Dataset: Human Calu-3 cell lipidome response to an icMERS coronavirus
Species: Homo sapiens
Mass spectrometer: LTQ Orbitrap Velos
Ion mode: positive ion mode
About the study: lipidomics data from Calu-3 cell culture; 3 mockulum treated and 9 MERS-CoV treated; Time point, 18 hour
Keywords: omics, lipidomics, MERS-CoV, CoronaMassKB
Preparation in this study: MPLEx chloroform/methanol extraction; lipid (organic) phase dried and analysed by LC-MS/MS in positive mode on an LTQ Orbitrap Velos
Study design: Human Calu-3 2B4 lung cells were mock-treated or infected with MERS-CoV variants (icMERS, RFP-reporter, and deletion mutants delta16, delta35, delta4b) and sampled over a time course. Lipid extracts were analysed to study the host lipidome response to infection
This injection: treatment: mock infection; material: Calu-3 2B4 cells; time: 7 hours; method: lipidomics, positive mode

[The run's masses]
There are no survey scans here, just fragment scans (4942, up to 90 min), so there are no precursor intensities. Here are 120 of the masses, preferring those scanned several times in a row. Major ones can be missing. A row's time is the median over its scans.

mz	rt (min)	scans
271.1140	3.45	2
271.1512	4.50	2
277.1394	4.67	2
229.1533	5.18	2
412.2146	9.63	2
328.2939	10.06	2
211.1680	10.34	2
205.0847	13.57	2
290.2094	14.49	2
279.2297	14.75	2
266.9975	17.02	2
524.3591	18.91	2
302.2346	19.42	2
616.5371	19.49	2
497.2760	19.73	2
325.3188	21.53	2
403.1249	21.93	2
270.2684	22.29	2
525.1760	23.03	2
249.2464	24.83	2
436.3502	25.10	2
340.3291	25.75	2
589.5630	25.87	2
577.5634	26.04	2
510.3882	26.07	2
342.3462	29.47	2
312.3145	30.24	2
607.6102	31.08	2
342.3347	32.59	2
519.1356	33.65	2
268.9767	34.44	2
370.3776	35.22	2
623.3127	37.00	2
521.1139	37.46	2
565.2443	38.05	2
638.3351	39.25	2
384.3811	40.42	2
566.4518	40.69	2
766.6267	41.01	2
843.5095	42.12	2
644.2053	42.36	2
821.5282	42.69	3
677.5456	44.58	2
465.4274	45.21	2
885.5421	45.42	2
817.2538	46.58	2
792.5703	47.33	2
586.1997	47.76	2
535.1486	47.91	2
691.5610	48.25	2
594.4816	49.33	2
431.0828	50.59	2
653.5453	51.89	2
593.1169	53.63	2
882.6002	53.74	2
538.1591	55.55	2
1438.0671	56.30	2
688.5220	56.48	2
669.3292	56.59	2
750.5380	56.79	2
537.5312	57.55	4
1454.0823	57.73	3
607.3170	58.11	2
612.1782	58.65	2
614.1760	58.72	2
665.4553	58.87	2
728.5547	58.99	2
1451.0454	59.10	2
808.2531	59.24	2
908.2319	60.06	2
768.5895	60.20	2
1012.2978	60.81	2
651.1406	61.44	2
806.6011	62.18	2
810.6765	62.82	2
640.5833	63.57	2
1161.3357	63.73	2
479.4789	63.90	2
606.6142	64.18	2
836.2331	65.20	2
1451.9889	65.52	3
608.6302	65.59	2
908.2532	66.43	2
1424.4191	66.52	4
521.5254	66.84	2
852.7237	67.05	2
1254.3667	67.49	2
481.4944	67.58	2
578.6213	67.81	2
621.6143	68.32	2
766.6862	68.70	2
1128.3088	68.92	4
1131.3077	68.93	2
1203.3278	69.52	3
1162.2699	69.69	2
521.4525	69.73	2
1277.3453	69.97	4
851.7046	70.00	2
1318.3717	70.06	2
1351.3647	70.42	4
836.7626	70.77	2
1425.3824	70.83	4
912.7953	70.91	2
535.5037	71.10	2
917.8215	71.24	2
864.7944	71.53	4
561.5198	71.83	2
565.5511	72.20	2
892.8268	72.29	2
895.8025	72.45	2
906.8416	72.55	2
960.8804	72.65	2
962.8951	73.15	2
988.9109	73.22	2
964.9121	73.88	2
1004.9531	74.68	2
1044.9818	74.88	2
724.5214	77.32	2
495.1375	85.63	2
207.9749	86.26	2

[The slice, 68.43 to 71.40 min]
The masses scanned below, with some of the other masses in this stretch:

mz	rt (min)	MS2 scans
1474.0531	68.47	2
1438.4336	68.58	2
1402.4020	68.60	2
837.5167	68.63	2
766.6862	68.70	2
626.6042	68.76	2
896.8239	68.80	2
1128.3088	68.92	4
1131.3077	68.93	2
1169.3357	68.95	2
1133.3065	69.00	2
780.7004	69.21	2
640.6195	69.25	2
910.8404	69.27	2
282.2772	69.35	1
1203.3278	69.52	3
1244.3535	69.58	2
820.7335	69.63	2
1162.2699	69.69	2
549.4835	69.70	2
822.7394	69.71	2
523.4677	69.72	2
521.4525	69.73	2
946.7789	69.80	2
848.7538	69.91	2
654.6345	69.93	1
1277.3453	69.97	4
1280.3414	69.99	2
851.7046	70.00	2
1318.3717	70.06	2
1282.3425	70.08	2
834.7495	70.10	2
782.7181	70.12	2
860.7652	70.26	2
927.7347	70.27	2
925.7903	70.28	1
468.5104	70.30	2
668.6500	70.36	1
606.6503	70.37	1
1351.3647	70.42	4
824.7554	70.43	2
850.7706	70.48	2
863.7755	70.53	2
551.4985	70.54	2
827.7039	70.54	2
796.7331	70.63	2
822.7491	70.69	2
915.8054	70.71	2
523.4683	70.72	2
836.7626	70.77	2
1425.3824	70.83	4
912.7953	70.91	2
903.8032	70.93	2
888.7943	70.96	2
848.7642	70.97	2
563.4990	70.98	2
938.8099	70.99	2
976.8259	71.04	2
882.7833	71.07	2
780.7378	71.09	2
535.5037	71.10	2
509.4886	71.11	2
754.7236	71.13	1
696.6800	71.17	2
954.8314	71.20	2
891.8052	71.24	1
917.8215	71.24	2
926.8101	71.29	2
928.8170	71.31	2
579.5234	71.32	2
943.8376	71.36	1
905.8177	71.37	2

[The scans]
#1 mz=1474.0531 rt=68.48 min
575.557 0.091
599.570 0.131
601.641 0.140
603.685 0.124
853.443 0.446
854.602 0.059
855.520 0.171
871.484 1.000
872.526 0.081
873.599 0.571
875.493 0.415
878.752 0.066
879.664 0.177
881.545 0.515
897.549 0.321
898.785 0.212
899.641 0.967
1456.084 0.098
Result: Best ion formula, uncertain: C81H152NO17P2+. The selected precursor is its M+1 isotope peak.

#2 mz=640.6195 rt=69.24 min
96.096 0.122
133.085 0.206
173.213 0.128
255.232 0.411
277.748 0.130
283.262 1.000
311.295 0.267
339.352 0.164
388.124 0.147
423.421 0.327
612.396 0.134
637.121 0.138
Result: The ion is C40H82NO4+.
Ranked candidates for C40H78O4 [M+NH4]+: 7-docosanoyloxyoctadecanoic acid, CCCCCCCCCCCCCCCCCCCCCC(=O)OC(CCCCCCCCCCC)CCCCCC(=O)O, p=0.10; not listed, p=0.90
Peaks: 283.262 C18H35O2+; 255.232 C16H31O2+

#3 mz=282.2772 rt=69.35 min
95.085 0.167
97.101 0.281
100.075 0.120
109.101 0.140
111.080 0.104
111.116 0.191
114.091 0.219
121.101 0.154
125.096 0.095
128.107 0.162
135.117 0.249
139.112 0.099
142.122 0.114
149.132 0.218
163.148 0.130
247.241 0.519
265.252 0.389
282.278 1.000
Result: [M+H]+ of FA 18:1 amide, C18H35NO; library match, given at the level the spectrum supports. Compound class: fatty acid amide.
Peaks: 282.278 C18H36NO+ (precursor); 265.252 C18H33O+ loss of NH3; 247.241 C18H31+ loss of H2O + NH3; 149.132 C11H17+; 142.122 C8H16NO+; 139.112 C9H15O+; 135.117 C10H15+; 128.107 C7H14NO+; 125.096 C8H13O+; 121.101 C9H13+; 114.091 C6H12NO+; 111.116 C8H15+; 111.080 C7H11O+; 109.101 C8H13+; 100.075 C5H10NO+; 97.101 C7H13+; 95.085 C7H11+

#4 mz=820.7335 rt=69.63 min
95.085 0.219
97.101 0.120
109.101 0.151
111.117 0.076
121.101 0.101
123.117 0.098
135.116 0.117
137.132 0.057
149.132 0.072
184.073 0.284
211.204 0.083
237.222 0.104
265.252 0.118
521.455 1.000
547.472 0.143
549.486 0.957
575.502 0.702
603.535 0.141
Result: triacylglycerol; TG 48:2; C51H94O6; [M+NH4]+.
Peaks: 603.535 C39H71O4+; 575.502 C37H67O4+; 549.486 C35H65O4+; 547.472 C35H63O4+; 521.455 C33H61O4+; 265.252 C18H33O+; 211.204 C14H27O+; 149.132 C11H17+; 137.132 C10H17+; 135.116 C10H15+; 123.117 C9H15+; 121.101 C9H13+; 111.117 C8H15+; 109.101 C8H13+; 97.101 C7H13+; 95.085 C7H11+

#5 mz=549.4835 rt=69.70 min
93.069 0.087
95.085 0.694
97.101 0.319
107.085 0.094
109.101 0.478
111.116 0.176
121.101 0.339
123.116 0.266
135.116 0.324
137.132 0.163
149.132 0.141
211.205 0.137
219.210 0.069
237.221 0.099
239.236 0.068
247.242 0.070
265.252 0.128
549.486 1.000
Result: The ion is C35H65O4+. Likely class: Glycerolipids.
Peaks: 549.486 C35H65O4+ (precursor); 265.252 C18H33O+; 247.242 C18H31+; 239.236 C16H31O+; 237.221 C16H29O+; 219.210 C16H27+; 211.205 C14H27O+; 149.132 C11H17+; 137.132 C10H17+; 135.116 C10H15+; 123.116 C9H15+; 121.101 C9H13+; 111.116 C8H15+; 109.101 C8H13+; 107.085 C8H11+; 97.101 C7H13+; 95.085 C7H11+; 93.069 C7H9+

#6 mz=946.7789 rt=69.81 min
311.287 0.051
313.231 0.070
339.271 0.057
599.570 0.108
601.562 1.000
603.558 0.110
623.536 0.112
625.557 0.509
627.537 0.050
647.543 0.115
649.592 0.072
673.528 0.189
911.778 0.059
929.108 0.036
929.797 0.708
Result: Best ion formula, uncertain: C61H104NO6+. Likely class: Glycerolipids.
Peaks: 673.528 C41H71NO6+•; 649.592 C45H77O2+; 625.557 C45H71N+•; 623.536 C42H71O3+; 603.558 C39H73NO3+•

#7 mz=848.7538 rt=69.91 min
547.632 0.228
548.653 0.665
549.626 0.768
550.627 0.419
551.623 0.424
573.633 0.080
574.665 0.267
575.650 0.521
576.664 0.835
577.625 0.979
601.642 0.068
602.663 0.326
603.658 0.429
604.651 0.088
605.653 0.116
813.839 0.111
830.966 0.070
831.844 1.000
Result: Best ion formula, uncertain: C53H100NO6+. The selected precursor is its M+2 isotope peak.

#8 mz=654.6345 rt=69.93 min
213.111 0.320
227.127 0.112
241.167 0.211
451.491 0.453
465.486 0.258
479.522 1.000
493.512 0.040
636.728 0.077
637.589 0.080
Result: Best ion formula, uncertain: C41H84NO4+. A better scan would help confirm this.

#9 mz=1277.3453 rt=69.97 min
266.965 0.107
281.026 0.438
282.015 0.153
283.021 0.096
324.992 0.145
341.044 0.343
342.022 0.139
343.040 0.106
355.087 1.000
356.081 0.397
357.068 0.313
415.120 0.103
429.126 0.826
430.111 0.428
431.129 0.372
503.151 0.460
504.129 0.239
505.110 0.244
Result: Likely siloxane background ion. A better scan would help confirm this.

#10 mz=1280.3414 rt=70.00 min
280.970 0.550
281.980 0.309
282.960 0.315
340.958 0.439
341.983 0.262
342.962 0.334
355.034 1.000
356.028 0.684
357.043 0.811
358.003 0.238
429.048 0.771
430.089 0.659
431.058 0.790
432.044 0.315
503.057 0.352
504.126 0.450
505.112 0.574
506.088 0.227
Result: Likely siloxane background ion. A better scan would help confirm this.

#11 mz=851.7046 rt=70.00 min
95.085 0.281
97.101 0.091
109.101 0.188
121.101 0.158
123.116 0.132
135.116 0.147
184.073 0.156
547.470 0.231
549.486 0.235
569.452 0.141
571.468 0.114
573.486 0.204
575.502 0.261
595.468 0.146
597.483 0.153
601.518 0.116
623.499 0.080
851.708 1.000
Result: Small ions: 135.116 C10H15+, 123.116 C9H15+, 121.101 C9H13+, 109.101 C8H13+, 97.101 C7H13+, 95.085 C7H11+. No formula scored well. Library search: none.

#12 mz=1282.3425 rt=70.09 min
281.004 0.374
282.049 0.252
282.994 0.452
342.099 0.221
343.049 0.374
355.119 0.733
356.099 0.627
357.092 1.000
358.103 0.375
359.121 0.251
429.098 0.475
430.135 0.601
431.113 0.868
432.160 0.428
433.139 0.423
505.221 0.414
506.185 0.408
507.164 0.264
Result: Likely siloxane background ion. A better scan would help confirm this.

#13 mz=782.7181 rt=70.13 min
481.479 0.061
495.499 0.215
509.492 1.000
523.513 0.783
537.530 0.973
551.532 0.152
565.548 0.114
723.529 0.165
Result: Best ion formula, uncertain: C48H96NO6+.

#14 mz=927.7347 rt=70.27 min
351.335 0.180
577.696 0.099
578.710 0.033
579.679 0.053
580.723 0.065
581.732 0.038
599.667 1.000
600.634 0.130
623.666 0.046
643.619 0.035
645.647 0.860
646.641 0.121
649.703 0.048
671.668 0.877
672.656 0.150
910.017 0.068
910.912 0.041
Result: The ion is C59H100NaO6+. A better scan would help confirm this.

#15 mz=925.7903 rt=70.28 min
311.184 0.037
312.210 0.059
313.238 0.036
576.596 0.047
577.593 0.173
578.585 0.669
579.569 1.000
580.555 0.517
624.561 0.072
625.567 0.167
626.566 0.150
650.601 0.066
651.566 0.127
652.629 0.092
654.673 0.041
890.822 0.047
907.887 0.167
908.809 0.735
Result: Best ion formula, uncertain: C58H105N2O6+. Another ion of the same compound would help confirm this.
Peaks: 654.673 C42H88NO3+; 651.566 C39H75N2O5+; 625.567 C41H73N2O2+; 580.555 C41H72O+•; 579.569 C38H75O3+; 578.585 C38H76NO2+

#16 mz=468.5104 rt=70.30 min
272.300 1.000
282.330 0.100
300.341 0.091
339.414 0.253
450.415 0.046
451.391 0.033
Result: Best ion formula, uncertain: C31H66NO+. A better scan would help confirm this. Much of the strong signal is not assigned to this ion.

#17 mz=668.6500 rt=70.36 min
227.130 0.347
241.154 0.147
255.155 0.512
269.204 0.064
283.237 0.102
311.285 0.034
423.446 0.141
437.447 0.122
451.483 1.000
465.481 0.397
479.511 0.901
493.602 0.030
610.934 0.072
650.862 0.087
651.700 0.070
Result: Best ion formula, uncertain: C42H86NO4+. A better scan would help confirm this.

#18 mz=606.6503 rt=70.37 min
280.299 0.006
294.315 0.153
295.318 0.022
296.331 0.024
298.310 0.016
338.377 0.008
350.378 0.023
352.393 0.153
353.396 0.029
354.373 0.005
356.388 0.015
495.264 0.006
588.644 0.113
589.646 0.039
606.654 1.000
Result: Best ion formula, uncertain: C41H84NO+.
Ranked candidates for C41H83NO [M+H]+: CCCCCCCCC=CCCCCCCCC[N+](C)([O-])CCCCCCCCCCCCCCCCCCCCCC (in silico), p=0.19; not listed, p=0.81
Peaks: 606.654 C41H84NO+ (precursor); 588.644 C41H82N+ loss of H2O; 356.388 C23H50NO+; 352.393 C24H50N+; 350.378 C24H48N+; 338.377 C23H48N+; 298.310 C19H40NO+; 296.331 C20H42N+; 294.315 C20H40N+; 280.299 C19H38N+

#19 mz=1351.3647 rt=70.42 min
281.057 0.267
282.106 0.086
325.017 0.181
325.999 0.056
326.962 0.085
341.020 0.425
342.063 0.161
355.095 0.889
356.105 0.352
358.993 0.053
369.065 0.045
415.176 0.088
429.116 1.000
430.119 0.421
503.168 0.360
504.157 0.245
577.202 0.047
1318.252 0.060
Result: Likely siloxane background ion. A better scan would help confirm this.

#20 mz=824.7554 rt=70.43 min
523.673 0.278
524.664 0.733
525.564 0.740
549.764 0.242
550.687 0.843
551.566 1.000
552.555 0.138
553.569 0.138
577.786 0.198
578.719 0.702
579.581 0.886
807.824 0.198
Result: Best ion formula, uncertain: C51H100NO6+. The selected precursor is its M+2 isotope peak.

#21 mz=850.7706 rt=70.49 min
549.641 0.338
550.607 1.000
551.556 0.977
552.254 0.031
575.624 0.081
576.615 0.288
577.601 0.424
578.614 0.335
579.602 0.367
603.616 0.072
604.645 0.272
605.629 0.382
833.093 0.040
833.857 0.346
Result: Best ion formula, uncertain: C53H102NO6+. The selected precursor is its M+2 isotope peak.

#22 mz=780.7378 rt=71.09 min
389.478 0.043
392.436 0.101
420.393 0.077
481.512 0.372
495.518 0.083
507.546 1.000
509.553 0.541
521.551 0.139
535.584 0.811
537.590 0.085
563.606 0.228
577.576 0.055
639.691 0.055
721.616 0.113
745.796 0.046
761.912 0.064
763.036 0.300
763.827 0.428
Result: Best ion formula, uncertain: C49H98NO5+.

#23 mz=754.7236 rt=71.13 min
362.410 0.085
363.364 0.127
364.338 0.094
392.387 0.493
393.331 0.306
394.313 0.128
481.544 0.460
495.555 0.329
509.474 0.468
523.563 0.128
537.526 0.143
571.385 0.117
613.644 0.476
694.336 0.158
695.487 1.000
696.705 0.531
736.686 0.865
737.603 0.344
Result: Best ion formula, uncertain: C47H96NO5+. A better scan would help confirm this.

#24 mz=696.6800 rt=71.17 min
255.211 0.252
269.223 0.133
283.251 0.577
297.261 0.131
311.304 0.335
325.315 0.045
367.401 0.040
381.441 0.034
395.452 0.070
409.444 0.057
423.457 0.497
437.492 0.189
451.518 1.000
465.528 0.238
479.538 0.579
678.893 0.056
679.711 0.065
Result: Best ion formula, uncertain: C44H90NO4+. A better scan would help confirm this.

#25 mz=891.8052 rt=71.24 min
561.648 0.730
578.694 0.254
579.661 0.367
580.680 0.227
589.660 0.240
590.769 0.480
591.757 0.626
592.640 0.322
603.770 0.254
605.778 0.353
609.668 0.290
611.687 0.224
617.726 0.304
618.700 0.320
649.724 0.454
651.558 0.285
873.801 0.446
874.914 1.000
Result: Best ion formula, uncertain: C55H107N2O6+. Another ion of the same compound would help confirm this.

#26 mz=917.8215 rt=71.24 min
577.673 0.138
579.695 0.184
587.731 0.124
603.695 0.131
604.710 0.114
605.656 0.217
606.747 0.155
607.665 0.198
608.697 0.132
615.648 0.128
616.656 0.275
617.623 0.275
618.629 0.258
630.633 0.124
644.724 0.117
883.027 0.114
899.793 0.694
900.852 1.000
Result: Best ion formula, uncertain: C57H109N2O6+. A better scan would help confirm this.

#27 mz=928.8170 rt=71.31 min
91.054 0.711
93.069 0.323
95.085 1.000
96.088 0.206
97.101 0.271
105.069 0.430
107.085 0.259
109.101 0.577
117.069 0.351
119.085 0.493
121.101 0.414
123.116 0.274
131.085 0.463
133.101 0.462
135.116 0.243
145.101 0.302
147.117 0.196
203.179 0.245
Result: Best ion formula, uncertain: C59H108NO6+.

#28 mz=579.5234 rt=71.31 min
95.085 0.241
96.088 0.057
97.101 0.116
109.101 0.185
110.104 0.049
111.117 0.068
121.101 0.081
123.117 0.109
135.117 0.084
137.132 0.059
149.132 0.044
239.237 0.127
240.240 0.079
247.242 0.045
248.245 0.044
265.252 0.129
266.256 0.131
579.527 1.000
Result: Small ions: 149.132 C11H17+, 137.132 C10H17+, 135.117 C10H15+, 123.117 C9H15+, 121.101 C9H13+, 111.117 C8H15+, 109.101 C8H13+, 97.101 C7H13+, 95.085 C7H11+. No formula scored well. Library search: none.

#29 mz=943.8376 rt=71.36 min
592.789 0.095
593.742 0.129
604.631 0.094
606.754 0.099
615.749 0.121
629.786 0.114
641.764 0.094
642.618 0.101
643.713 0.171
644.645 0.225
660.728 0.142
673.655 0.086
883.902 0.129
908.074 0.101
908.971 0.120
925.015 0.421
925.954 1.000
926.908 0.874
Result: Best ion formula, uncertain: C59H111N2O6+. Another ion of the same compound would help confirm this.

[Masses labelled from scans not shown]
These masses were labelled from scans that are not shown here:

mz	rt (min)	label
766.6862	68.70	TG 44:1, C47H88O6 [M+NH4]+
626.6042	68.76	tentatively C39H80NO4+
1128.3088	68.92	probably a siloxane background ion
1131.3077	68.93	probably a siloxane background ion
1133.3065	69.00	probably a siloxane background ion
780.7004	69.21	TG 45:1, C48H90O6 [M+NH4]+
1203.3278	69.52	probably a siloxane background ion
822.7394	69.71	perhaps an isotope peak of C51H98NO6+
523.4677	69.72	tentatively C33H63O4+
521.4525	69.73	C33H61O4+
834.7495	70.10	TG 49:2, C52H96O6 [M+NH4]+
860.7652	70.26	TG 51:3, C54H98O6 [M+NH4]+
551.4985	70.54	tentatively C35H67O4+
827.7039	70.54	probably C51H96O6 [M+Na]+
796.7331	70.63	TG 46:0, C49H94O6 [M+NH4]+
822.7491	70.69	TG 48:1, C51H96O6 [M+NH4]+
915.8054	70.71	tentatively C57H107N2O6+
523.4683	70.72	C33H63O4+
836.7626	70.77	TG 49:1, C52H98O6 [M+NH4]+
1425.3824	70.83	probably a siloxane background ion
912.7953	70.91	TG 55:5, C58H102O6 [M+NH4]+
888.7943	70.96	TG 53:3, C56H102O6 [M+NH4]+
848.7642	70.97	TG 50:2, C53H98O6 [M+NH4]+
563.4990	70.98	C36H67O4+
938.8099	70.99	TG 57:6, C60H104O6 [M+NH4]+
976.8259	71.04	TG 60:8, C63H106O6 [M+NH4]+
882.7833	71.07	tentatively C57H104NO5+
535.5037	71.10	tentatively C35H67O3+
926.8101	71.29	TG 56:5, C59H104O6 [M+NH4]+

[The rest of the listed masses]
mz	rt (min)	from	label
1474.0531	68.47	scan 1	perhaps an isotope peak of C81H152NO17P2+
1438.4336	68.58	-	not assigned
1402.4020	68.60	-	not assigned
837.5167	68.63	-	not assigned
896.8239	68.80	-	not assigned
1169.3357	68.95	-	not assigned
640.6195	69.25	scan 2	C40H82NO4+
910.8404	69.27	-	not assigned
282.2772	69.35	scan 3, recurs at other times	putatively FA 18:1 amide, C18H35NO [M+H]+, usually a lab contaminant (perhaps background, or a peak's tail)
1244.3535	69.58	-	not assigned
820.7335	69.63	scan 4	TG 48:2, C51H94O6 [M+NH4]+
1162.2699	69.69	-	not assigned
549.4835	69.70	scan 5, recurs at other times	C35H65O4+ (perhaps background, or a peak's tail)
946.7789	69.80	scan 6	tentatively C61H104NO6+
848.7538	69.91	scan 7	perhaps an isotope peak of C53H100NO6+
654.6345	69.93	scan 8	tentatively C41H84NO4+
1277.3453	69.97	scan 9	probably a siloxane background ion
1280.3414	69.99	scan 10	probably a siloxane background ion
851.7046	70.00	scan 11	not assigned
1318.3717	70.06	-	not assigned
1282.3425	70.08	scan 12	probably a siloxane background ion
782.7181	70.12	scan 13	tentatively C48H96NO6+
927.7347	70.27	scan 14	probably C59H100NaO6+
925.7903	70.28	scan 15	tentatively C58H105N2O6+
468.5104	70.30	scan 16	tentatively C31H66NO+ (the spectrum may be mixed)
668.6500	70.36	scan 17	tentatively C42H86NO4+
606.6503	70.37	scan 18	tentatively C41H84NO+
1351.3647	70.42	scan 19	probably a siloxane background ion
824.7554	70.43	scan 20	perhaps an isotope peak of C51H100NO6+
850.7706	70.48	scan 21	perhaps an isotope peak of C53H102NO6+
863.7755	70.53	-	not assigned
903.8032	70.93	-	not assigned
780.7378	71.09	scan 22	tentatively C49H98NO5+
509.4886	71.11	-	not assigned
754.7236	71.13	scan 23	tentatively C47H96NO5+
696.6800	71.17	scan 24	tentatively C44H90NO4+
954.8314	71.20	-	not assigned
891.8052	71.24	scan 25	tentatively C55H107N2O6+
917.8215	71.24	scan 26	tentatively C57H109N2O6+
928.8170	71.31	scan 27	perhaps an isotope peak of C59H108NO6+
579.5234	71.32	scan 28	not assigned
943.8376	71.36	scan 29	tentatively C59H111N2O6+
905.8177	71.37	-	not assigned